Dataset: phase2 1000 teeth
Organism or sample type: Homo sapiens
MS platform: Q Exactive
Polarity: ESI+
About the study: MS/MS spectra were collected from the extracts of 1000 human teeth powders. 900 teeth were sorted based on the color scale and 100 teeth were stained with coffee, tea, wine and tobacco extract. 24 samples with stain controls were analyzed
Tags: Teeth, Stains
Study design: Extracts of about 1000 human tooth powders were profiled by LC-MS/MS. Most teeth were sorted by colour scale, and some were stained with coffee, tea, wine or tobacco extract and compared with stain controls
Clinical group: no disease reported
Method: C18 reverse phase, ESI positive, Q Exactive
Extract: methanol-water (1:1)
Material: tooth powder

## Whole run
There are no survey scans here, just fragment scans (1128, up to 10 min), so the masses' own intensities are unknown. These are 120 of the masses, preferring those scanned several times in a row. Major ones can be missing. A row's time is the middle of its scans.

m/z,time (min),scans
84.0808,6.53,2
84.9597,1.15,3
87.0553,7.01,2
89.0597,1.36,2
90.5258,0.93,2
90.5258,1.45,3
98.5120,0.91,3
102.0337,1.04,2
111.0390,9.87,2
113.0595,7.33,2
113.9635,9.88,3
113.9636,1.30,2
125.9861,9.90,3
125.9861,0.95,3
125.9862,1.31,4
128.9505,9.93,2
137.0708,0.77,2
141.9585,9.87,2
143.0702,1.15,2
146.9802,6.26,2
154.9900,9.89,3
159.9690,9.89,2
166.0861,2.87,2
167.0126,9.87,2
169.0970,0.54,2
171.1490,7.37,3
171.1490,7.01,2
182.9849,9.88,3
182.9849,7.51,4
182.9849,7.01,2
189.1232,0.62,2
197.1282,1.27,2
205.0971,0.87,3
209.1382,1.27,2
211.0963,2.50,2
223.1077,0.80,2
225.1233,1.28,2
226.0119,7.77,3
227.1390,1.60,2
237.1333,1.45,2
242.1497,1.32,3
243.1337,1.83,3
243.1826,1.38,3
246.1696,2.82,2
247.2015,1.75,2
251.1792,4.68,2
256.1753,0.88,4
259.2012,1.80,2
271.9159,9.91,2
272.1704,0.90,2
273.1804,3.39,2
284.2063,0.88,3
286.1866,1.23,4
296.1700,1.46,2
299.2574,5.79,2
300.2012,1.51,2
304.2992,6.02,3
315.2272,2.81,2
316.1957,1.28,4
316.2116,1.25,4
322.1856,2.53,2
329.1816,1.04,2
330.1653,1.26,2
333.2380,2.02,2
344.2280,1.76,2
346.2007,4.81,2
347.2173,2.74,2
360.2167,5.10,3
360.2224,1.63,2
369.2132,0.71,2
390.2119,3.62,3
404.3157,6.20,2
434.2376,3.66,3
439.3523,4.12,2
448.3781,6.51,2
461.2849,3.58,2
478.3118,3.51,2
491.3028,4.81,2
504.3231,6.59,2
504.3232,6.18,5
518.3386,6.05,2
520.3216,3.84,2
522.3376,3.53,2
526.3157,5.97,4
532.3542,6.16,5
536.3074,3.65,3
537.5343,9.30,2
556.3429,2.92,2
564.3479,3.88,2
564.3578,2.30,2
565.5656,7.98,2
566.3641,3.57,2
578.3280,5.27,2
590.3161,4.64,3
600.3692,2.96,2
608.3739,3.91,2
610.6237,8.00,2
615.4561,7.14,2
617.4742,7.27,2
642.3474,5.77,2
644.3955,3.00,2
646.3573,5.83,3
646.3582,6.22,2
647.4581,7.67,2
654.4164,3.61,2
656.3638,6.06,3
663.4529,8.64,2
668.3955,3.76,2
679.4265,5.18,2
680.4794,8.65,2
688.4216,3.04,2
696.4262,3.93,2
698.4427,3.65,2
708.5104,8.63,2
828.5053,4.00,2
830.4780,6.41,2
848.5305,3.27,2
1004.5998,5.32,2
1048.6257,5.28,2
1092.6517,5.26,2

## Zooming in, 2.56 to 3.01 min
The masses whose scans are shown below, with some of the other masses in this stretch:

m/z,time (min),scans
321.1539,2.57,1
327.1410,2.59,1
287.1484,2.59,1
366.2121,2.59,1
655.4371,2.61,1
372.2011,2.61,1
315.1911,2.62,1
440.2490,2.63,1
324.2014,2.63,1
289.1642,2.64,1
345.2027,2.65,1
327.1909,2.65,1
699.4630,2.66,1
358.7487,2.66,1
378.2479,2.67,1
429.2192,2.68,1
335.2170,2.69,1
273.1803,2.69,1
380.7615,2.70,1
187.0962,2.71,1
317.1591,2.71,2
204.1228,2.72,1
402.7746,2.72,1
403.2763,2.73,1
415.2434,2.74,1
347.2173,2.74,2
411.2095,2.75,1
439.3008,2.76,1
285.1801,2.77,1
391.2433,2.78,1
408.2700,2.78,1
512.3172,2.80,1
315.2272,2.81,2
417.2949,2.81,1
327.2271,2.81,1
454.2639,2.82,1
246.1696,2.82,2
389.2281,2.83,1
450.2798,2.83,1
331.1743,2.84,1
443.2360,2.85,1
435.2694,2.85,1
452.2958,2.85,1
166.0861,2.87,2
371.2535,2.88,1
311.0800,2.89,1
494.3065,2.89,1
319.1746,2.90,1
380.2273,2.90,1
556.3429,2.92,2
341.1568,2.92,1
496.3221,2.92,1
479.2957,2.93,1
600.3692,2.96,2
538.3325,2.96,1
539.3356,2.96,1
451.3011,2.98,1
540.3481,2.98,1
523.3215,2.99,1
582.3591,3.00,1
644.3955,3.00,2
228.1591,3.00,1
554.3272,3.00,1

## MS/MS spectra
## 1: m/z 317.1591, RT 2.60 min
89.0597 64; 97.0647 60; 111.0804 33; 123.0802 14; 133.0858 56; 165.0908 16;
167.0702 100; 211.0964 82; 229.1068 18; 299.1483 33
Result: Assigned product ions: 211.0964 C11H15O4+, 167.0702 C9H11O3+, 97.0647 C6H9O+, 89.0597 C4H9O2+. Ion formula C15H25O7+; adduct and structure open. (p = 0.92)

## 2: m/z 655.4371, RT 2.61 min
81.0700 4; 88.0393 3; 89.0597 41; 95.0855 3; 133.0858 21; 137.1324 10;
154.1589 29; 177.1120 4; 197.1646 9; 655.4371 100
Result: Low-mass fragments fit 154.1589 C10H20N+, 137.1324 C10H17+, 133.0858 C6H13O3+, 89.0597 C4H9O2+, 81.0700 C6H9+. Formula candidates: C31H63N2O12+ 0.17.

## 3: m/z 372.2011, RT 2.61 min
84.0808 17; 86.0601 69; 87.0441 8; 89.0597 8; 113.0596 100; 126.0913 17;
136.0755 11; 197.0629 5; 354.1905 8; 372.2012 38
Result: Assigned product ions: 113.0596 C6H9O2+, 86.0601 C4H8NO+. Formula only (level 4): ion C18H30NO7+; adduct uncertain.

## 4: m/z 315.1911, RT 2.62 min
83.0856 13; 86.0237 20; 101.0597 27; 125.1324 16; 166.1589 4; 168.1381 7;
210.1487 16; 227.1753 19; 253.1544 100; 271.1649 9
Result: Fragment formulas: 253.1544 C13H21N2O3+, 101.0597 C5H9O2+. Likely formula C15H26N2O5 ([M+H]+, ion C15H27N2O5+). (p = 0.97)

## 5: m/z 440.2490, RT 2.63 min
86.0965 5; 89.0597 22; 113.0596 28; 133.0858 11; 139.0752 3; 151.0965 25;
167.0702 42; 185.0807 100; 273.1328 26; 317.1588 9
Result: Assigned product ions: 185.0807 C9H13O4+, 167.0702 C9H11O3+. Likely formula C19H34O10 ([M+NH4]+, ion C19H38NO10+). (p = 0.97)

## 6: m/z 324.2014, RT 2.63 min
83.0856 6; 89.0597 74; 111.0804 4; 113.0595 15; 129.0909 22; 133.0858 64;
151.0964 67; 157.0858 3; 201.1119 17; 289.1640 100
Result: Mass differences fit H2O + NH3 to 289.1640. Fragment formulas: 289.1640 C14H25O6+, 151.0964 C6H15O4+, 133.0858 C6H13O3+, 89.0597 C4H9O2+. Ion formula probably C14H30NO7+. (p = 0.51)

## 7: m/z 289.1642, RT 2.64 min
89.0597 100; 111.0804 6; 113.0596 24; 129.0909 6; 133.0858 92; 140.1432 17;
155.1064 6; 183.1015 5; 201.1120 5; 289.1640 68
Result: Ion formula probably C14H25O6+. A better scan would help confirm this. (p = 0.84)

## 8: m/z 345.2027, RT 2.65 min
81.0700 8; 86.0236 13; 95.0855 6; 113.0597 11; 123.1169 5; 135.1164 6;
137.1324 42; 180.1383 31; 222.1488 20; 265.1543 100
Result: Formula candidates: C16H29N2O6+ 0.58. Top candidate: [M+H]+ of C16H28N2O6. Under C16H29N2O6+: assigned product ions: 265.1543 C14H21N2O3+, 222.1488 C13H20NO2+, 180.1383 C11H18NO+, 137.1324 C10H17+, 113.0597 C6H9O2+, 86.0236 C3H4NO2+.

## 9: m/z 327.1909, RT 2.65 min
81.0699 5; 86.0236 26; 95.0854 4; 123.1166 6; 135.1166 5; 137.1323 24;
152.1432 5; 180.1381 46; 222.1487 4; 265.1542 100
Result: Ion formula probably C16H27N2O5+. Another ion of the same compound would help confirm this. (p = 0.70)

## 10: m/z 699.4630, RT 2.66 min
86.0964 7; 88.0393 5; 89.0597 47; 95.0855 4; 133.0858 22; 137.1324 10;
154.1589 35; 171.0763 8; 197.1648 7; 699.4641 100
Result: Low-mass fragments fit 171.0763 C7H11N2O3+, 154.1589 C10H20N+, 137.1324 C10H17+, 133.0858 C6H13O3+, 89.0597 C4H9O2+. Formula candidates: C33H67N2O13+ 0.19; C34H63N6O9+ 0.08.

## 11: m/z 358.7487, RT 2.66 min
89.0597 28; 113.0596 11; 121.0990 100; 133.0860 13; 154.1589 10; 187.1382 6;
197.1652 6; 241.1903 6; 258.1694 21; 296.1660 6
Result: Low-mass fragments fit 154.1589 C10H20N+, 133.0860 C6H13O3+, 113.0596 C6H9O2+, 89.0597 C4H9O2+.

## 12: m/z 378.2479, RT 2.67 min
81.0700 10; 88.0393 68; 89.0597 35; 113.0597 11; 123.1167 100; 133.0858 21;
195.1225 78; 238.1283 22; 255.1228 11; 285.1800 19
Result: Assigned product ions: 195.1225 C8H19O5+, 123.1167 C9H15+, 89.0597 C4H9O2+, 88.0393 C3H6NO2+. Ion formula probably C18H36NO7+. (p = 0.82)

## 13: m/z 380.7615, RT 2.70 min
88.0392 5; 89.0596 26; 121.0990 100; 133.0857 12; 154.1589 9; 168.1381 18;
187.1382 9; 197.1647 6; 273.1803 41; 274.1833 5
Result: Low-mass fragments fit 168.1381 C10H18NO+, 154.1589 C10H20N+, 133.0857 C6H13O3+, 89.0596 C4H9O2+, 88.0392 C3H6NO2+.

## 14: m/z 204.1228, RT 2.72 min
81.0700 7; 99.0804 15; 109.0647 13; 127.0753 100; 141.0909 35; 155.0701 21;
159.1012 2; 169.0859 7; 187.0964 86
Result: Assigned product ions: 187.0964 C9H15O4+, 127.0753 C7H11O2+. Ion formula C9H18NO4+; adduct and structure open. (p = 1.00)

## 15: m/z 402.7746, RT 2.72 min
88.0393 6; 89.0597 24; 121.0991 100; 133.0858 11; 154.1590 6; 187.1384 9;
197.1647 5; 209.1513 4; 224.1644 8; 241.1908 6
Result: Low-mass fragments fit 154.1590 C10H20N+, 133.0858 C6H13O3+, 89.0597 C4H9O2+, 88.0393 C3H6NO2+.

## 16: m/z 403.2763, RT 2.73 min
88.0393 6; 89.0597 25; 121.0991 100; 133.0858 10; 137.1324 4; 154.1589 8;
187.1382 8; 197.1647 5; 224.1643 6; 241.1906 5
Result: Low-mass fragments fit 154.1589 C10H20N+, 133.0858 C6H13O3+, 89.0597 C4H9O2+, 88.0393 C3H6NO2+.

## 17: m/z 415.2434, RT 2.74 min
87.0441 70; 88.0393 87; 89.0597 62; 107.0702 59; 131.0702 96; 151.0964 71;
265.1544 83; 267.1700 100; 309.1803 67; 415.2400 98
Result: Formula candidates: C20H35N2O7+ 0.70. Under C20H35N2O7+: fragments: 267.1700 C14H23N2O3+, 131.0702 C6H11O3+, 88.0393 C3H6NO2+.

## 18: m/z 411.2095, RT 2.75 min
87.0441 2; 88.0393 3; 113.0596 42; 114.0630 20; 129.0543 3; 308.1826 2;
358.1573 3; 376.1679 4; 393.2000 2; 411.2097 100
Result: Ion formula probably C18H32N2NaO7+. Another ion of the same compound would help confirm this. (p = 0.87)

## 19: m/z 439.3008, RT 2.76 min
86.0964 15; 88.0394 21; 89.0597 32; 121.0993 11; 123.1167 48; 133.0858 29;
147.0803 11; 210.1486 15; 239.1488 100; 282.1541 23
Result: Fragment formulas: 239.1488 C10H23O6+, 133.0858 C6H13O3+, 123.1167 C9H15+, 89.0597 C4H9O2+. Ion formula probably C20H43N2O8+. (p = 0.81)

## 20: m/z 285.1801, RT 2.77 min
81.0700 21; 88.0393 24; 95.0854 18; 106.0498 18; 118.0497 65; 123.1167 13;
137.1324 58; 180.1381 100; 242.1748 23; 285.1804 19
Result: Assigned ions: 180.1381 C11H18NO+, 137.1324 C10H17+, 118.0497 C4H8NO3+, 88.0393 C3H6NO2+. Ion formula C14H25N2O4+; adduct and structure open. (p = 0.99)

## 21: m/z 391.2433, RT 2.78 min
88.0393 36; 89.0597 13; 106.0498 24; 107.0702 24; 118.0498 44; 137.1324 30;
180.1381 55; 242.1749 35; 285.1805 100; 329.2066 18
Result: Ion formula probably C18H35N2O7+. Another ion of the same compound would help confirm this. (p = 0.71)

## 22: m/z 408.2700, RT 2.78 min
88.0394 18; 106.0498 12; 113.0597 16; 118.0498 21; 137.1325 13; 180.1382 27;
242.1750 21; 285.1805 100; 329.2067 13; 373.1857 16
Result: Low-mass fragments fit 137.1325 C10H17+, 118.0498 C4H8NO3+, 113.0597 C6H9O2+, 106.0498 C3H8NO3+, 88.0394 C3H6NO2+.

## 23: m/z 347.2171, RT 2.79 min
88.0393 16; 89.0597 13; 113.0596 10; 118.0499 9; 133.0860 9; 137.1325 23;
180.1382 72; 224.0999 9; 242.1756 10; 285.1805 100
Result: Assigned product ions: 285.1805 C14H25N2O4+, 180.1382 C11H18NO+, 137.1325 C10H17+. [M+H]+ of C16H30N2O6; best candidate, uncertain: CC1(C)CC(NC(=O)OCCO)CC(C)(CNC(=O)OCCO)C1. (p = 0.61).
Candidates for C16H30N2O6 [M+H]+, with the chance of each:
- CC1(C)CC(NC(=O)OCCO)CC(C)(CNC(=O)OCCO)C1 (0.61)
- none of these (0.39)

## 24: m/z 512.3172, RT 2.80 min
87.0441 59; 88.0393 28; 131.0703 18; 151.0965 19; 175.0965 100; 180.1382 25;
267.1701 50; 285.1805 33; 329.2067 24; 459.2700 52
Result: Low-mass fragments fit 151.0965 C6H15O4+, 131.0703 C6H11O3+, 88.0393 C3H6NO2+, 87.0441 C4H7O2+.

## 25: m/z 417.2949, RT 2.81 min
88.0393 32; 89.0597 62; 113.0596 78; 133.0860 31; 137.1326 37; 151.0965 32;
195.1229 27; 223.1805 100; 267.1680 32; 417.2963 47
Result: Low-mass fragments fit 151.0965 C6H15O4+, 137.1326 C10H17+, 113.0596 C6H9O2+, 89.0597 C4H9O2+, 88.0393 C3H6NO2+. Formula candidates: C21H41N2O6+ 0.39.

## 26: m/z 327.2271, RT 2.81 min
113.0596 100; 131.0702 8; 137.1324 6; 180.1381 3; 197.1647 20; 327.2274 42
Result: Fragments: 197.1647 C11H21N2O+, 113.0596 C6H9O2+. Ion formula C17H31N2O4+; adduct and structure open. (p = 0.96)

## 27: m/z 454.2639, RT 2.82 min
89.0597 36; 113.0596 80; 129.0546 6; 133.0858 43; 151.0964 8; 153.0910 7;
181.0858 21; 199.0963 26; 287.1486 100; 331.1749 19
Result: Assigned product ions: 133.0858 C6H13O3+, 113.0596 C6H9O2+. Likely formula C20H36O10 ([M+NH4]+, ion C20H40NO10+). (p = 0.95)

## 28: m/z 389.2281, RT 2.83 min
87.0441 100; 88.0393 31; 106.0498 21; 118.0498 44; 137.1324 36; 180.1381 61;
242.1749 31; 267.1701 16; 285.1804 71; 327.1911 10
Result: Fragment formulas: 285.1804 C14H25N2O4+, 180.1381 C11H18NO+, 118.0498 C4H8NO3+, 87.0441 C4H7O2+. Likely formula C18H32N2O7 ([M+H]+, ion C18H33N2O7+). (p = 0.70)

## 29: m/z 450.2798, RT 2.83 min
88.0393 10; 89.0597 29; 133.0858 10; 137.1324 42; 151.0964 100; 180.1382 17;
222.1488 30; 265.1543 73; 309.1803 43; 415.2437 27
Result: Mass differences fit H2O + NH3 to 415.2437. Low-mass fragments fit 151.0964 C6H15O4+, 137.1324 C10H17+, 133.0858 C6H13O3+, 89.0597 C4H9O2+, 88.0393 C3H6NO2+.

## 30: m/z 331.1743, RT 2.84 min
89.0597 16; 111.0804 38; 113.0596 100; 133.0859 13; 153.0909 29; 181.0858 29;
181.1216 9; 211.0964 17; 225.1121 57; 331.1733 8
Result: Assigned product ions: 225.1121 C12H17O4+, 113.0596 C6H9O2+. Ion formula probably C16H27O7+. (p = 0.75)

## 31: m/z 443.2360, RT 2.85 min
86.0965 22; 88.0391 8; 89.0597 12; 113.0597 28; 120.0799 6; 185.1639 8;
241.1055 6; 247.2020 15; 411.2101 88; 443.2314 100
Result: Mass differences fit CH4O to 411.2101. Low-mass fragments fit 113.0597 C6H9O2+, 89.0597 C4H9O2+, 88.0391 C3H6NO2+, 86.0965 C5H12N+.

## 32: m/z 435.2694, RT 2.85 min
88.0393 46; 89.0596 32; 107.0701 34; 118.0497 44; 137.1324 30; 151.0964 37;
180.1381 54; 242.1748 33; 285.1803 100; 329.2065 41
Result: Fragments: 285.1803 C14H25N2O4+, 180.1381 C11H18NO+, 118.0497 C4H8NO3+, 88.0393 C3H6NO2+. Ion formula probably C20H39N2O8+. (p = 0.73)

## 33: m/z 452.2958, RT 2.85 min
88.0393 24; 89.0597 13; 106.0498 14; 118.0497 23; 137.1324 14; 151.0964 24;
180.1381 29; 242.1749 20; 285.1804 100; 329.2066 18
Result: Ion formula probably C20H42N3O8+. Another ion of the same compound would help confirm this. (p = 0.69)

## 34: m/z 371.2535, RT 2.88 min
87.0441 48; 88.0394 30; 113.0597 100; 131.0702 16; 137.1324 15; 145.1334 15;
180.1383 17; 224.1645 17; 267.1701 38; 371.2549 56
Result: Peaks explained: 267.1701 C14H23N2O3+, 224.1645 C13H22NO2+, 180.1383 C11H18NO+, 113.0597 C6H9O2+, 88.0394 C3H6NO2+, 87.0441 C4H7O2+. Ion formula probably C19H35N2O5+. (p = 0.84)

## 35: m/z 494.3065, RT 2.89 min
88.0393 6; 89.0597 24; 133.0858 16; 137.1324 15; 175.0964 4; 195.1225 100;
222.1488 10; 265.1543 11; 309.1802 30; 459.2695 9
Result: Low-mass fragments fit 137.1324 C10H17+, 133.0858 C6H13O3+, 89.0597 C4H9O2+, 88.0393 C3H6NO2+. Formula candidates: C22H44N3O9+ 0.08.

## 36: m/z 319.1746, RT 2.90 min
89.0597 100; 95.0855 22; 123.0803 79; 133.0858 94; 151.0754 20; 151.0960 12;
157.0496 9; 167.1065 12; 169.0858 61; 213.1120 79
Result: Fragment formulas: 213.1120 C11H17O4+, 169.0858 C9H13O3+, 133.0858 C6H13O3+, 123.0803 C8H11O+, 95.0855 C7H11+, 89.0597 C4H9O2+. Ion formula C15H27O7+; adduct and structure open. (p = 0.99)

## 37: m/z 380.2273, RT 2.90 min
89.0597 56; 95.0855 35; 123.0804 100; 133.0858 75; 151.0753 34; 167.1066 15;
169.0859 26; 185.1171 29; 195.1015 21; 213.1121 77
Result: Fragments: 185.1171 C10H17O3+, 151.0753 C9H11O2+, 133.0858 C6H13O3+, 123.0804 C8H11O+, 95.0855 C7H11+, 89.0597 C4H9O2+. Likely formula C17H30O8 ([M+NH4]+, ion C17H34NO8+). (p = 0.82)

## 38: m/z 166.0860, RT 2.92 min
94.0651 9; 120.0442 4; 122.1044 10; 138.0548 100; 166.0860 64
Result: Mass differences fit C2H4 to 138.0548. Fragments: 138.0548 C7H8NO2+, 120.0442 C7H6NO+, 94.0651 C6H8N+. [M+H]+ of C9H11NO2; best candidate, uncertain: benzocaine, CCOC(=O)c1ccc(N)cc1. (p = 0.66).
Candidates for C9H11NO2 [M+H]+, with the chance of each:
- benzocaine, CCOC(=O)c1ccc(N)cc1 (0.66)
- Ethyl 3-aminobenzoate, CCOC(=O)c1cccc(N)c1 (0.10)
- none of these (0.24)

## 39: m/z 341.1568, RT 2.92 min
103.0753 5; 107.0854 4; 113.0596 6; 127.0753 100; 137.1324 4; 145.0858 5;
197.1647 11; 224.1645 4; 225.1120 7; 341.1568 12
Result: Ion formula probably C15H26NaO7+. This spectrum alone may not be enough to confirm it. (p = 0.58)

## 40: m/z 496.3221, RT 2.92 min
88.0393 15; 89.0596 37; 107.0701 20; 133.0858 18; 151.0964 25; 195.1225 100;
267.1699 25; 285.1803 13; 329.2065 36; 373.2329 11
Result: Low-mass fragments fit 151.0964 C6H15O4+, 133.0858 C6H13O3+, 107.0701 C4H11O3+, 89.0596 C4H9O2+, 88.0393 C3H6NO2+.

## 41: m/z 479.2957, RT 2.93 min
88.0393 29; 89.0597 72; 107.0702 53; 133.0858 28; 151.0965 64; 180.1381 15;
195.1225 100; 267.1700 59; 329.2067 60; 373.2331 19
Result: Low-mass fragments fit 151.0965 C6H15O4+, 133.0858 C6H13O3+, 107.0702 C4H11O3+, 89.0597 C4H9O2+, 88.0393 C3H6NO2+. Formula candidates: C22H43N2O9+ 0.34.

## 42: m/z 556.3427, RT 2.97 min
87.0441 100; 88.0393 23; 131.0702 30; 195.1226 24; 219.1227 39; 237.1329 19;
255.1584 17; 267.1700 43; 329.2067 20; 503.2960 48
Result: Low-mass fragments fit 131.0702 C6H11O3+, 88.0393 C3H6NO2+, 87.0441 C4H7O2+.

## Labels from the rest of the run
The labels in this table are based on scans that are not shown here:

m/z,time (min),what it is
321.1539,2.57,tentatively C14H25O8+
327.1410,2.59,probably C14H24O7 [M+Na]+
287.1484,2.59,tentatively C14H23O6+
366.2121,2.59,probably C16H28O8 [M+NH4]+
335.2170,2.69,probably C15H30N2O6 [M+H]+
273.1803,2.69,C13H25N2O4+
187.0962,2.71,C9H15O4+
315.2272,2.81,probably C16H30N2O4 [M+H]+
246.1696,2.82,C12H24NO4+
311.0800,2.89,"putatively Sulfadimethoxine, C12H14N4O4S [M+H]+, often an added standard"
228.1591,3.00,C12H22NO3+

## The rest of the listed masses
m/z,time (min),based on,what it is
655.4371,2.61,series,"probably an ethoxylated polymer, one of a series with steps of C2H4O"
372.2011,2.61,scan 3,C18H30NO7+
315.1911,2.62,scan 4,probably C15H26N2O5 [M+H]+
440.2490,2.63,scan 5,probably C19H34O10 [M+NH4]+
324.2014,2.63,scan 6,tentatively C14H30NO7+
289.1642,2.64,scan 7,tentatively C14H25O6+
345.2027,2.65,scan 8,unknown
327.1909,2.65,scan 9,tentatively C16H27N2O5+
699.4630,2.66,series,"probably an ethoxylated polymer, one of a series with steps of C2H4O"
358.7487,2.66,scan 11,unknown
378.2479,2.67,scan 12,tentatively C18H36NO7+
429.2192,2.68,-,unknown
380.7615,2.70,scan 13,unknown
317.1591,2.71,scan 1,C15H25O7+
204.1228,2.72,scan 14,C9H18NO4+
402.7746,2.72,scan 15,unknown
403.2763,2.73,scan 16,unknown
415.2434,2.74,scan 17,unknown
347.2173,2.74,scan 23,"tentatively CC1(C)CC(NC(=O)OCCO)CC(C)(CNC(=O)OCCO)C1, C16H30N2O6 [M+H]+, usually a lab contaminant"
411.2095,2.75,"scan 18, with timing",probably [M+Na]+ of the molecule that gives 389.2281 (C18H32N2O7)
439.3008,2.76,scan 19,tentatively C20H43N2O8+
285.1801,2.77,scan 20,C14H25N2O4+
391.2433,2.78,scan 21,tentatively C18H35N2O7+
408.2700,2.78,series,"probably an ethoxylated polymer, one of a series with steps of C2H4O"
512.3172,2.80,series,"probably an ethoxylated polymer, one of a series with steps of C2H4O"
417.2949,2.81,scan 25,unknown
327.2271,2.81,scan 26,C17H31N2O4+
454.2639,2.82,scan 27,probably C20H36O10 [M+NH4]+
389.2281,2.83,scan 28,probably C18H32N2O7 [M+H]+
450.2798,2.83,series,"probably an ethoxylated polymer, one of a series with steps of C2H4O"
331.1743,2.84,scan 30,tentatively C16H27O7+
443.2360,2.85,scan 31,unknown
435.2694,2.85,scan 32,tentatively C20H39N2O8+
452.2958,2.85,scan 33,tentatively C20H42N3O8+
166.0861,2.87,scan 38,"tentatively benzocaine, C9H11NO2 [M+H]+"
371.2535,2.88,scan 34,tentatively C19H35N2O5+
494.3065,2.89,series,"probably an ethoxylated polymer, one of a series with steps of C2H4O"
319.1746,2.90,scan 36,C15H27O7+
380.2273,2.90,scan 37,probably C17H30O8 [M+NH4]+
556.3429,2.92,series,"probably an ethoxylated polymer, one of a series with steps of C2H4O"
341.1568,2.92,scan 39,tentatively C15H26NaO7+
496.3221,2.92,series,"probably an ethoxylated polymer, one of a series with steps of C2H4O"
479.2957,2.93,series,"probably an ethoxylated polymer, one of a series with steps of C2H4O"
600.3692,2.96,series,"probably an ethoxylated polymer, one of a series with steps of C2H4O"
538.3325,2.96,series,"probably an ethoxylated polymer, one of a series with steps of C2H4O"
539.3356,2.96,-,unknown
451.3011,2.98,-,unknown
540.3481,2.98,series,"probably an ethoxylated polymer, one of a series with steps of C2H4O"
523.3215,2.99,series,"probably an ethoxylated polymer, one of a series with steps of C2H4O"
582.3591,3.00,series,"probably an ethoxylated polymer, one of a series with steps of C2H4O"
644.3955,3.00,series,"probably an ethoxylated polymer, one of a series with steps of C2H4O"
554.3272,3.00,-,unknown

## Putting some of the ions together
- At 2.83 min, 2 masses probably come from one molecule, C18H32N2O7: 389.2281 [M+H]+ and 411.2095 [M+Na]+.